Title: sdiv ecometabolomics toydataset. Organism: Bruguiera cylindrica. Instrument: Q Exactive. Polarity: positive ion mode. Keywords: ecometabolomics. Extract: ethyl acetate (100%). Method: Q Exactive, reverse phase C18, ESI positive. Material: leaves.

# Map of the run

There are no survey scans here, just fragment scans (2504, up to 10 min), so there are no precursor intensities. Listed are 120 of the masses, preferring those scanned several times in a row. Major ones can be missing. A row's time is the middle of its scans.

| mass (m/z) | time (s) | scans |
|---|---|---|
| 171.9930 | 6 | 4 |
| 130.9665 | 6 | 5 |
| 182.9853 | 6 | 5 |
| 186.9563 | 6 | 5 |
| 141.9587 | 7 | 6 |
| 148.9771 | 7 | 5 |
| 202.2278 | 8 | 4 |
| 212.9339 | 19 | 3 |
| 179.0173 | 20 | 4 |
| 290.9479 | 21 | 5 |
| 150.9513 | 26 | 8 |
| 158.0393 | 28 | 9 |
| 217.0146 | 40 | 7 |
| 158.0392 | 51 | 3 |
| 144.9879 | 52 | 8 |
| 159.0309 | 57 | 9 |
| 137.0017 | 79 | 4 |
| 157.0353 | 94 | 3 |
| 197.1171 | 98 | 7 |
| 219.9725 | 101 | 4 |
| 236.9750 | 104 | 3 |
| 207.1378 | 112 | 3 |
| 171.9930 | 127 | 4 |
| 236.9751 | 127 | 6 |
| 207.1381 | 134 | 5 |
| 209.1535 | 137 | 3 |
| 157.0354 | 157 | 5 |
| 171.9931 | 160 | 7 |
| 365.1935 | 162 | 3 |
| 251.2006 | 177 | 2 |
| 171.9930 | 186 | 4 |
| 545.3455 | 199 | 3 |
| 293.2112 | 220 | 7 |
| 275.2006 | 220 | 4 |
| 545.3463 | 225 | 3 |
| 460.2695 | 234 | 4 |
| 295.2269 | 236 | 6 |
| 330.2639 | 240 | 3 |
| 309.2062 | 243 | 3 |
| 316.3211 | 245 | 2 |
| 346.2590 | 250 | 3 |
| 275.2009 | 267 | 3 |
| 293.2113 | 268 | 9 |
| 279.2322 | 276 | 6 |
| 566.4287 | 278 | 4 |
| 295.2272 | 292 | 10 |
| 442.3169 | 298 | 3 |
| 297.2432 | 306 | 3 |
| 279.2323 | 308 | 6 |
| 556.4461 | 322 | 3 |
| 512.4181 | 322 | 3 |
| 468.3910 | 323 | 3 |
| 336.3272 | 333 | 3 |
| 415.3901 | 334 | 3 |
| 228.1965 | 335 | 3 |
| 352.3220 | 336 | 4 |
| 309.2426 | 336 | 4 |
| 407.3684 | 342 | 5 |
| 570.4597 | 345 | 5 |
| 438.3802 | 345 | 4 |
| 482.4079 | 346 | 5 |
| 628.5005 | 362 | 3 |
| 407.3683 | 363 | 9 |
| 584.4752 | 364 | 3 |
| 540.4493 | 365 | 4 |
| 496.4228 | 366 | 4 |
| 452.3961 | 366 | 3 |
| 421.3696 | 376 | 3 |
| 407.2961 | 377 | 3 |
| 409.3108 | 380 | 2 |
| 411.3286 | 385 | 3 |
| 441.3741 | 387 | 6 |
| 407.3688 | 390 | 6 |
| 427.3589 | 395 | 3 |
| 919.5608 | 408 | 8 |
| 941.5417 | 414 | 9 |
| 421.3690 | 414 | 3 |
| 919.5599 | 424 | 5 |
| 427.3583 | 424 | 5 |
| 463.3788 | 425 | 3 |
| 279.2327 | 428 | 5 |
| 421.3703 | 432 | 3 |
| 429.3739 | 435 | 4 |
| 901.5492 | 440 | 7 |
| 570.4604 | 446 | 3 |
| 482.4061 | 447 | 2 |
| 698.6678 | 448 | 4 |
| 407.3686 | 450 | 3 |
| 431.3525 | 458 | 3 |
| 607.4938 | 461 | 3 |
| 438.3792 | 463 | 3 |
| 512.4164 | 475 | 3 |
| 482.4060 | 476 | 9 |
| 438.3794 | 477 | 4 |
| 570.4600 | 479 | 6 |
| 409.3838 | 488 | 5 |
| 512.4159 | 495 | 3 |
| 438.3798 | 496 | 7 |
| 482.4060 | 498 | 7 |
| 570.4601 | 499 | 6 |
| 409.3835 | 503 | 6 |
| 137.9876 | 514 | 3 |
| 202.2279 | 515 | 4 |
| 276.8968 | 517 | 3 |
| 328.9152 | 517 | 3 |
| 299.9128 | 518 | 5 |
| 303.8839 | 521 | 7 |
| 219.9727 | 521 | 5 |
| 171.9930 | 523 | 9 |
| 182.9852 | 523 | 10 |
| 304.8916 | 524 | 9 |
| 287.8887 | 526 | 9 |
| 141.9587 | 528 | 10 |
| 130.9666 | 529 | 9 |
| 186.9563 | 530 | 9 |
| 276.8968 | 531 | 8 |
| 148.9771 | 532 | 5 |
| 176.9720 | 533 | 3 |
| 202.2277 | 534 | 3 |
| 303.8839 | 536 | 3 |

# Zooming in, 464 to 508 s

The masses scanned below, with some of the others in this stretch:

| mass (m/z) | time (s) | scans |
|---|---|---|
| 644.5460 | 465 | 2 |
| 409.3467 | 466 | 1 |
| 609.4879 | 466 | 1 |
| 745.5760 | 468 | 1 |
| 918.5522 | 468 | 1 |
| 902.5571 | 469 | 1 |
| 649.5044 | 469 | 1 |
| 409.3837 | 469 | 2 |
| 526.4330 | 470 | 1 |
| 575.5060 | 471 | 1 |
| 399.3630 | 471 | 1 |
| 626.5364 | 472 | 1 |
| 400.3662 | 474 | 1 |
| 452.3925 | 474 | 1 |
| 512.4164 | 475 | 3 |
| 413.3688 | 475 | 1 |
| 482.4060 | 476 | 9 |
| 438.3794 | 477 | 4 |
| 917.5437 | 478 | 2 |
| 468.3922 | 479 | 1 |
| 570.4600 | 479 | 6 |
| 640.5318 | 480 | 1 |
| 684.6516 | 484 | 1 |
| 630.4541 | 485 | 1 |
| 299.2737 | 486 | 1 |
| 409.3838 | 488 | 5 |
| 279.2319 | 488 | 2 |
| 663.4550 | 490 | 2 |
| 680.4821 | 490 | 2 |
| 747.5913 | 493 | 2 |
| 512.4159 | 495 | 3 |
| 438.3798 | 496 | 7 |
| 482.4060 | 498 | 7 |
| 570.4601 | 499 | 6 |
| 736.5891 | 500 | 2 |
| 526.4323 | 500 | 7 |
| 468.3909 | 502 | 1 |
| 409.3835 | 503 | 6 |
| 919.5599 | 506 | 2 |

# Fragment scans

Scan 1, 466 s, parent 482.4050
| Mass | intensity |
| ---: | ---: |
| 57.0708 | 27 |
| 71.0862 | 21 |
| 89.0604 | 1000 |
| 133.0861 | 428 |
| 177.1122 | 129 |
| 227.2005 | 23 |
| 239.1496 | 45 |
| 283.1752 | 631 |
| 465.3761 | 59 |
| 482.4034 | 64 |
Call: Likely formula C25H52O7 ([M+NH4]+, ion C25H56NO7+). Likely class: Organooxygen compounds.
Candidates for C25H52O7 [M+NH4]+, with the chance of each: 0.28 CCCCCCCCCCCCCOCCOCCOCCOCCOCCOCCO; 0.06 CCCCCCCCCCCC(C)OCCOCCOCCOCCOCCOCCO (in silico); 0.66 none of these
Peak formulas, by exact mass: m/z 482.4034 C25H56NO7+ precursor; m/z 283.1752 C12H27O7+ (loss of C13H29N); m/z 239.1496 C10H23O6+

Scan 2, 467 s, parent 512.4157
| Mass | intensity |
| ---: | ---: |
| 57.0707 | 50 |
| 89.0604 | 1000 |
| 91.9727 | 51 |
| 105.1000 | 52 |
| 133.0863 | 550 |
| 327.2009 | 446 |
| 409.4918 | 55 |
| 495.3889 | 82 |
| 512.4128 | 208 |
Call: Likely formula C26H54O8 ([M+NH4]+, ion C26H58NO8+). Likely class: Organooxygen compounds.
Peak formulas, by exact mass: m/z 512.4128 C26H58NO8+ precursor; m/z 495.3889 C26H55O8+ (loss of NH3); m/z 327.2009 C14H31O8+ (loss of C12H27N); m/z 133.0863 C6H13O3+; m/z 89.0604 C4H9O2+; m/z 57.0707 C4H9+

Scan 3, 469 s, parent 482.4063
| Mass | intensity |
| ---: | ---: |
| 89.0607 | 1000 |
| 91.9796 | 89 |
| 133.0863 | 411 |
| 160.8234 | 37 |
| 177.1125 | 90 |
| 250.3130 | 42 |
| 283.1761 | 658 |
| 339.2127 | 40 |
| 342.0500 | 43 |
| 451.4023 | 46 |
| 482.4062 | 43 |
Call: Likely formula C25H52O7 ([M+NH4]+, ion C25H56NO7+). Likely class: Organooxygen compounds.
Candidates for C25H52O7 [M+NH4]+, with the chance of each: 0.28 CCCCCCCCCCCCCOCCOCCOCCOCCOCCOCCO; 0.06 CCCCCCCCCCCC(C)OCCOCCOCCOCCOCCOCCO (in silico); 0.66 none of these
Peak formulas, by exact mass: m/z 482.4062 C25H56NO7+ precursor; m/z 283.1761 C12H27O7+ (loss of C13H29N)

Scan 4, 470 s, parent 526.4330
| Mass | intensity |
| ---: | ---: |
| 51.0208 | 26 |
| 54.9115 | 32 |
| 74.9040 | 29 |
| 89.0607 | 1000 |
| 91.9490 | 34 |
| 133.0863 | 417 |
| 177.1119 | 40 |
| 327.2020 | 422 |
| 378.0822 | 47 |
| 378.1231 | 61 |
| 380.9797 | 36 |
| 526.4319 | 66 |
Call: Likely formula C27H56O8 ([M+NH4]+, ion C27H60NO8+). Likely class: Organooxygen compounds.
Candidates for C27H56O8 [M+NH4]+, with the chance of each: 0.19 CCCCCCCCCCCCCOCCOCCOCCOCCOCCOCCOCCO; 0.10 CCCCCCCCCCCC(C)OCCOCCOCCOCCOCCOCCOCCO (in silico); 0.71 none of these
Peak formulas, by exact mass: m/z 526.4319 C27H60NO8+ precursor; m/z 327.2020 C14H31O8+ (loss of C13H29N)

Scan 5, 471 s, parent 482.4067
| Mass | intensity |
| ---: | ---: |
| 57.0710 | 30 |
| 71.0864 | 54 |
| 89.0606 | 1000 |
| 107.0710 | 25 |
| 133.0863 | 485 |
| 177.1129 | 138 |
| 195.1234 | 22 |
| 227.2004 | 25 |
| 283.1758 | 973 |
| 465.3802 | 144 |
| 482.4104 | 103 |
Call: Likely formula C25H52O7 ([M+NH4]+, ion C25H56NO7+). Likely class: Organooxygen compounds.
Candidates for C25H52O7 [M+NH4]+, with the chance of each: 0.28 CCCCCCCCCCCCCOCCOCCOCCOCCOCCOCCO; 0.06 CCCCCCCCCCCC(C)OCCOCCOCCOCCOCCOCCO (in silico); 0.66 none of these
Peak formulas, by exact mass: m/z 482.4104 C25H56NO7+ precursor; m/z 465.3802 C25H53O7+ (loss of NH3); m/z 283.1758 C12H27O7+ (loss of C13H29N); m/z 71.0864 C5H11+

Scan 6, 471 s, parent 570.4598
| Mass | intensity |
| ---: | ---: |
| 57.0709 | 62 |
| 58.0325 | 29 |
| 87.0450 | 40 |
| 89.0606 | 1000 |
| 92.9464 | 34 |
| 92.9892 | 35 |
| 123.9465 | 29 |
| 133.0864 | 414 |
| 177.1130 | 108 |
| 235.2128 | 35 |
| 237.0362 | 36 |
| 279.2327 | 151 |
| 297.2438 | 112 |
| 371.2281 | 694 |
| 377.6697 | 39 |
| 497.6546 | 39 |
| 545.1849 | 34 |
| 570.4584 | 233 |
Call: Likely formula C29H60O9 ([M+NH4]+, ion C29H64NO9+). Likely class: Organooxygen compounds.
Candidates for C29H60O9 [M+NH4]+, with the chance of each: 0.26 CCCCCCCCCCCC(C)OCCOCCOCCOCCOCCOCCOCCOCCO; 0.14 CCCCCCCCCCCCCOCCOCCOCCOCCOCCOCCOCCOCCO; 0.04 CCCCCCCCCCC(CC)OCCOCCOCCOCCOCCOCCOCCOCCO (in silico); 0.03 CCCCCCC(CCCCCC)OCCOCCOCCOCCOCCOCCOCCOCCO (in silico); 0.53 none of these
Peak formulas, by exact mass: m/z 570.4584 C29H64NO9+ precursor; m/z 371.2281 C16H35O9+ (loss of C13H29N); m/z 297.2438 C18H33O3+; m/z 279.2327 C18H31O2+; m/z 177.1130 C8H17O4+; m/z 133.0864 C6H13O3+; m/z 89.0606 C4H9O2+; m/z 57.0709 C4H9+

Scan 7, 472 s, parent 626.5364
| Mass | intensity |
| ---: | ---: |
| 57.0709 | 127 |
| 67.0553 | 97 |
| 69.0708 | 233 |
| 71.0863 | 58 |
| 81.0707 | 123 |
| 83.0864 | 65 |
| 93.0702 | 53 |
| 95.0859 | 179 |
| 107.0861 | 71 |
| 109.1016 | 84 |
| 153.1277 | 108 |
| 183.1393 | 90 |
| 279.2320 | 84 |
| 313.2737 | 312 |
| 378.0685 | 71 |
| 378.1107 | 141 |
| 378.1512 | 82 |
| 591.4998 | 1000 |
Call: Tentative composition C37H72NO6+.
Peak formulas, by exact mass: m/z 591.4998 C37H67O5+ (loss of H2O + NH3); m/z 313.2737 C19H37O3+; m/z 279.2320 C18H31O2+; m/z 183.1393 C11H19O2+; m/z 153.1277 C10H17O+; m/z 109.1016 C8H13+; m/z 107.0861 C8H11+; m/z 95.0859 C7H11+; m/z 93.0702 C7H9+; m/z 83.0864 C6H11+; m/z 81.0707 C6H9+; m/z 71.0863 C5H11+; m/z 69.0708 C5H9+; m/z 67.0553 C5H7+; m/z 57.0709 C4H9+

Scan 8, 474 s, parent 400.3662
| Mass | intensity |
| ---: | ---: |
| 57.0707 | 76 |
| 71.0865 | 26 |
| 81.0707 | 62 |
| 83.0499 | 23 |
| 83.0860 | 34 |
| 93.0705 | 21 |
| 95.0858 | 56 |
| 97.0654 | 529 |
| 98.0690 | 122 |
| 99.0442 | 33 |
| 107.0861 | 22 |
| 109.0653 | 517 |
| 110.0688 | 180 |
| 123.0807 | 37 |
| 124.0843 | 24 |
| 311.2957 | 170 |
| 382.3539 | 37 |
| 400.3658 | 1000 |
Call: [M+H]+ of C28H46O; best candidate, uncertain: campest-4-en-3-one, CC(C)C(C)CCC(C)C1CCC2C3CCC4=CC(=O)CCC4(C)C3CCC12C. Likely class: Steroids and steroid derivatives. What was isolated is the M+1 isotope of that ion.

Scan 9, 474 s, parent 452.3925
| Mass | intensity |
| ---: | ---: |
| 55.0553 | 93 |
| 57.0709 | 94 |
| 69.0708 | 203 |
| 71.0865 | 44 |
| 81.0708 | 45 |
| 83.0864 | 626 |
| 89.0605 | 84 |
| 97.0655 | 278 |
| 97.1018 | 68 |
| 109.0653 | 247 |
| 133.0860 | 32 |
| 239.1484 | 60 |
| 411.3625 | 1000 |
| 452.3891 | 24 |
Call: Tentative composition C24H54NO6+. This scan alone may not settle the call.
Peak formulas, by exact mass: m/z 109.0653 C7H9O+; m/z 97.1018 C7H13+; m/z 97.0655 C6H9O+; m/z 83.0864 C6H11+; m/z 81.0708 C6H9+; m/z 71.0865 C5H11+; m/z 69.0708 C5H9+; m/z 57.0709 C4H9+; m/z 55.0553 C4H7+

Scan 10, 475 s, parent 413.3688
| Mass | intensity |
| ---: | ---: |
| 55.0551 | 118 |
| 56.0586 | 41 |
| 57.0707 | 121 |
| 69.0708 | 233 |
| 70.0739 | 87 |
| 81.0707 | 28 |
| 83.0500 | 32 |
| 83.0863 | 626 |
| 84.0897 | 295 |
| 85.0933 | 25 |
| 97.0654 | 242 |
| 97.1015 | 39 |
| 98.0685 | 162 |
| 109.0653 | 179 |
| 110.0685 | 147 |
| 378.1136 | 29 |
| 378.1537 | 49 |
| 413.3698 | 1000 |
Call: Small ions: 109.0653 C7H9O+, 97.1015 C7H13+, 97.0654 C6H9O+, 83.0863 C6H11+, 83.0500 C5H7O+, 69.0708 C5H9+, 57.0707 C4H9+, 55.0551 C4H7+. Formula: undetermined. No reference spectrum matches.

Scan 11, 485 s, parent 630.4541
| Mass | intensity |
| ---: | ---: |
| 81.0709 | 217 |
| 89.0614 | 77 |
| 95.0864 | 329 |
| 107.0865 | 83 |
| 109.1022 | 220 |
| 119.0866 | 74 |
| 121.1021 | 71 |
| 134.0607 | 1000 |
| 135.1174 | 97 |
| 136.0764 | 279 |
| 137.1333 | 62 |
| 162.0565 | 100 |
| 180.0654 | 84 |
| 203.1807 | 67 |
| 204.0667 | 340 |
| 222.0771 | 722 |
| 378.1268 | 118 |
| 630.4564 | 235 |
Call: Small ions: 137.1333 C10H17+, 136.0764 C8H10NO+, 135.1174 C10H15+, 119.0866 C9H11+, 109.1022 C8H13+, 107.0865 C8H11+, 95.0864 C7H11+, 81.0709 C6H9+. Often a marker: 136.0764 (tyrosine immonium); isomers are possible. Ranked ion formulas (unconfirmed): C41H60NO4+ 0.16. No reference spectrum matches.

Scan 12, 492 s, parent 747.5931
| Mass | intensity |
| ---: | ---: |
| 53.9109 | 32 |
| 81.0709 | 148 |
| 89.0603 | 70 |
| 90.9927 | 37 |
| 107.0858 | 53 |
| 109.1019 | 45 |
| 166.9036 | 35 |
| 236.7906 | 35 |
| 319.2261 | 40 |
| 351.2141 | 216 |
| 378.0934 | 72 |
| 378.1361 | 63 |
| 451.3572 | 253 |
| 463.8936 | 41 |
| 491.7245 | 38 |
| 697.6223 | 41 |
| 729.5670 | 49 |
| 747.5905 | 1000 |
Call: Small ions: 109.1019 C8H13+, 107.0858 C8H11+, 89.0603 C4H9O2+, 81.0709 C6H9+. Often a marker: 89.0603 (polyethylene glycol unit); isomers are possible. Formula: undetermined. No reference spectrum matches.

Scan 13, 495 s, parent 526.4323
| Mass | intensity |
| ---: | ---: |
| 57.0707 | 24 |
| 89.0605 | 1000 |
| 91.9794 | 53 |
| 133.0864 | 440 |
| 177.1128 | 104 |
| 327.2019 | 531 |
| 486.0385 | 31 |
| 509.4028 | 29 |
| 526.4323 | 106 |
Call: Likely formula C27H56O8 ([M+NH4]+, ion C27H60NO8+). Likely class: Organooxygen compounds.
Candidates for C27H56O8 [M+NH4]+, with the chance of each: 0.19 CCCCCCCCCCCCCOCCOCCOCCOCCOCCOCCOCCO; 0.10 CCCCCCCCCCCC(C)OCCOCCOCCOCCOCCOCCOCCO (in silico); 0.71 none of these
Peak formulas, by exact mass: m/z 526.4323 C27H60NO8+ precursor; m/z 327.2019 C14H31O8+ (loss of C13H29N)

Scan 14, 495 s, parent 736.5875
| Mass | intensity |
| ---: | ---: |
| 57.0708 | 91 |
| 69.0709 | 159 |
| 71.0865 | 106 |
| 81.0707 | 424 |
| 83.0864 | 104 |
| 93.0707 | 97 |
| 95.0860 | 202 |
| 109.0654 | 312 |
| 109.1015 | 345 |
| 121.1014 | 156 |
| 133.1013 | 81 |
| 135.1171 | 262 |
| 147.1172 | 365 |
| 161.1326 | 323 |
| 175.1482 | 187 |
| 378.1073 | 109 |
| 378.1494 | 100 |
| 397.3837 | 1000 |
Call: Likely formula C47H74O5 ([M+NH4]+, ion C47H78NO5+). Likely class: Steroids and steroid derivatives.
Peak formulas, by exact mass: m/z 397.3837 C29H49+; m/z 175.1482 C13H19+; m/z 161.1326 C12H17+; m/z 147.1172 C11H15+; m/z 135.1171 C10H15+; m/z 133.1013 C10H13+; m/z 109.1015 C8H13+; m/z 109.0654 C7H9O+; m/z 95.0860 C7H11+; m/z 93.0707 C7H9+; m/z 83.0864 C6H11+; m/z 81.0707 C6H9+; m/z 71.0865 C5H11+; m/z 69.0709 C5H9+; m/z 57.0708 C4H9+

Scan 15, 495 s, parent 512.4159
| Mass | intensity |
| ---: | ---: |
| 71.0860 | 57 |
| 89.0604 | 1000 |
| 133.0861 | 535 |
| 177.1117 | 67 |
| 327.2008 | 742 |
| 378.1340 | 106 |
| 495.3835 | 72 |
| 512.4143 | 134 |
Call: Likely formula C26H54O8 ([M+NH4]+, ion C26H58NO8+). Likely class: Organooxygen compounds.
Peak formulas, by exact mass: m/z 512.4143 C26H58NO8+ precursor; m/z 327.2008 C14H31O8+ (loss of C12H27N); m/z 133.0861 C6H13O3+; m/z 89.0604 C4H9O2+; m/z 71.0860 C5H11+

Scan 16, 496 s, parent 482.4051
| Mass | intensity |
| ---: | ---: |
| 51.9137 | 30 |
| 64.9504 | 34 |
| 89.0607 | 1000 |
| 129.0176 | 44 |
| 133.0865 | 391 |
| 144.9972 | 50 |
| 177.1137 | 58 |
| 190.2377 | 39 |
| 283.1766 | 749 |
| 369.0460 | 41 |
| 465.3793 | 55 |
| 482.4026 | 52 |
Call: Likely formula C25H52O7 ([M+NH4]+, ion C25H56NO7+). Likely class: Organooxygen compounds.
Candidates for C25H52O7 [M+NH4]+, with the chance of each: 0.28 CCCCCCCCCCCCCOCCOCCOCCOCCOCCOCCO; 0.06 CCCCCCCCCCCC(C)OCCOCCOCCOCCOCCOCCO (in silico); 0.66 none of these
Peak formulas, by exact mass: m/z 482.4026 C25H56NO7+ precursor; m/z 465.3793 C25H53O7+ (loss of NH3); m/z 283.1766 C12H27O7+ (loss of C13H29N)

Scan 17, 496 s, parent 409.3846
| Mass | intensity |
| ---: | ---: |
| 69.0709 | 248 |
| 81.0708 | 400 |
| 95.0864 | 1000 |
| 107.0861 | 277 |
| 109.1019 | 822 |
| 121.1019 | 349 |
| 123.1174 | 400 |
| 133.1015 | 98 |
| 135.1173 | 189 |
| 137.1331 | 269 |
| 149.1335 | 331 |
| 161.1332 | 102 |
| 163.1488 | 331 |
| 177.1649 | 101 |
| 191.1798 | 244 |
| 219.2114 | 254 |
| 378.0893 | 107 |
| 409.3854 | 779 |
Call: Composition C30H49+; not identified further.
Peak formulas, by exact mass: m/z 409.3854 C30H49+ precursor; m/z 219.2114 C16H27+ (loss of C14H22); m/z 191.1798 C14H23+; m/z 177.1649 C13H21+; m/z 163.1488 C12H19+; m/z 161.1332 C12H17+; m/z 149.1335 C11H17+; m/z 137.1331 C10H17+; m/z 135.1173 C10H15+; m/z 133.1015 C10H13+; m/z 123.1174 C9H15+; m/z 109.1019 C8H13+; m/z 107.0861 C8H11+; m/z 95.0864 C7H11+; m/z 81.0708 C6H9+; m/z 69.0709 C5H9+

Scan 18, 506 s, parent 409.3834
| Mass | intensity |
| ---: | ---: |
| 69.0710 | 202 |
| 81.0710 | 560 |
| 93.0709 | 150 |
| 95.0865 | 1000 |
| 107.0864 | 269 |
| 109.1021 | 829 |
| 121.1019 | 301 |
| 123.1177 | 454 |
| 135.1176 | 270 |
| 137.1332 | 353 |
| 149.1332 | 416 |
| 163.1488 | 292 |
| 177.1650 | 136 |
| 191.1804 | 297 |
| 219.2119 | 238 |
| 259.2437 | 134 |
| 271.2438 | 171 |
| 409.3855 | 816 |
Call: Composition C30H49+; not identified further. This scan alone may not settle the call.
Peak formulas, by exact mass: m/z 409.3855 C30H49+ precursor; m/z 271.2438 C20H31+ (loss of C10H18); m/z 259.2437 C19H31+ (loss of C11H18); m/z 219.2119 C16H27+ (loss of C14H22); m/z 191.1804 C14H23+; m/z 177.1650 C13H21+; m/z 163.1488 C12H19+; m/z 149.1332 C11H17+; m/z 137.1332 C10H17+; m/z 135.1176 C10H15+; m/z 123.1177 C9H15+; m/z 109.1021 C8H13+; m/z 107.0864 C8H11+; m/z 95.0865 C7H11+; m/z 93.0709 C7H9+; m/z 81.0710 C6H9+; m/z 69.0710 C5H9+

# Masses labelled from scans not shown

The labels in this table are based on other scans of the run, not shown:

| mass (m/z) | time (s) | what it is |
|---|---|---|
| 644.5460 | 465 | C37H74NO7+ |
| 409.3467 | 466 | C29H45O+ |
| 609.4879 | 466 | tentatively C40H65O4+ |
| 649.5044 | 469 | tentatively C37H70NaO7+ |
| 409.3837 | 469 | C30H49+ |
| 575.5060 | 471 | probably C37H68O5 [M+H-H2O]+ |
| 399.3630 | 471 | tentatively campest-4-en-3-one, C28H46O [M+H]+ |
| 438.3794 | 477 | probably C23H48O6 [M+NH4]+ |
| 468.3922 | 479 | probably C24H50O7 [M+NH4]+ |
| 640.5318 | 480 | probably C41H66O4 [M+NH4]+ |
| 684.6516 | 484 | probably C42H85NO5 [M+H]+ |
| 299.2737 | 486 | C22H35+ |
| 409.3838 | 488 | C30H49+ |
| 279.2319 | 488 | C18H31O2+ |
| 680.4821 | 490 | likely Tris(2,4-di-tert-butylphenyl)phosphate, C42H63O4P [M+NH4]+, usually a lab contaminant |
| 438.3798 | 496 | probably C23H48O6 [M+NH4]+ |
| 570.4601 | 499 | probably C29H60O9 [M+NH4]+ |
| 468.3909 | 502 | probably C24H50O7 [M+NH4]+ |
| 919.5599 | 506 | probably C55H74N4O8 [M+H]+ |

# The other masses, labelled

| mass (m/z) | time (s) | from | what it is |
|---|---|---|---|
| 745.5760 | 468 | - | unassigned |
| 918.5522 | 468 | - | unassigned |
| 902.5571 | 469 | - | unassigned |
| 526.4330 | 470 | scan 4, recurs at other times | probably C27H56O8 [M+NH4]+ (perhaps background, or a peak's tail) |
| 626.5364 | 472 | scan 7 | tentatively C37H72NO6+ |
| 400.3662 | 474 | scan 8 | perhaps an isotope peak of C28H47O+ |
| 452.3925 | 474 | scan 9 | tentatively C24H54NO6+ |
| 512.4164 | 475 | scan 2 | probably C26H54O8 [M+NH4]+ |
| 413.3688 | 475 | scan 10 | unassigned |
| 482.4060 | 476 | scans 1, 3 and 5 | probably C25H52O7 [M+NH4]+ |
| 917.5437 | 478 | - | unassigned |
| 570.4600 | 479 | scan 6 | probably C29H60O9 [M+NH4]+ |
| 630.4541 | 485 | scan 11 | unassigned |
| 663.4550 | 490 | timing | probably [M+H]+ of the molecule that gives 680.4821 (likely Tris(2,4-di-tert-butylphenyl)phosphate), usually a lab contaminant |
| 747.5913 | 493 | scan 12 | unassigned |
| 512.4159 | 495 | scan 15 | probably C26H54O8 [M+NH4]+ |
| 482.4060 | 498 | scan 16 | probably C25H52O7 [M+NH4]+ |
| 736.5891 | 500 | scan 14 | probably C47H74O5 [M+NH4]+ |
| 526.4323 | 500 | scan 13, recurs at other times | probably C27H56O8 [M+NH4]+ (perhaps background, or a peak's tail) |
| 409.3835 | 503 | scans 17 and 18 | C30H49+ |

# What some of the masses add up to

- At 490 s, 2 masses probably come from one molecule, likely Tris(2,4-di-tert-butylphenyl)phosphate (C42H63O4P), usually a lab contaminant: 680.4821 [M+NH4]+ and 663.4550 [M+H]+.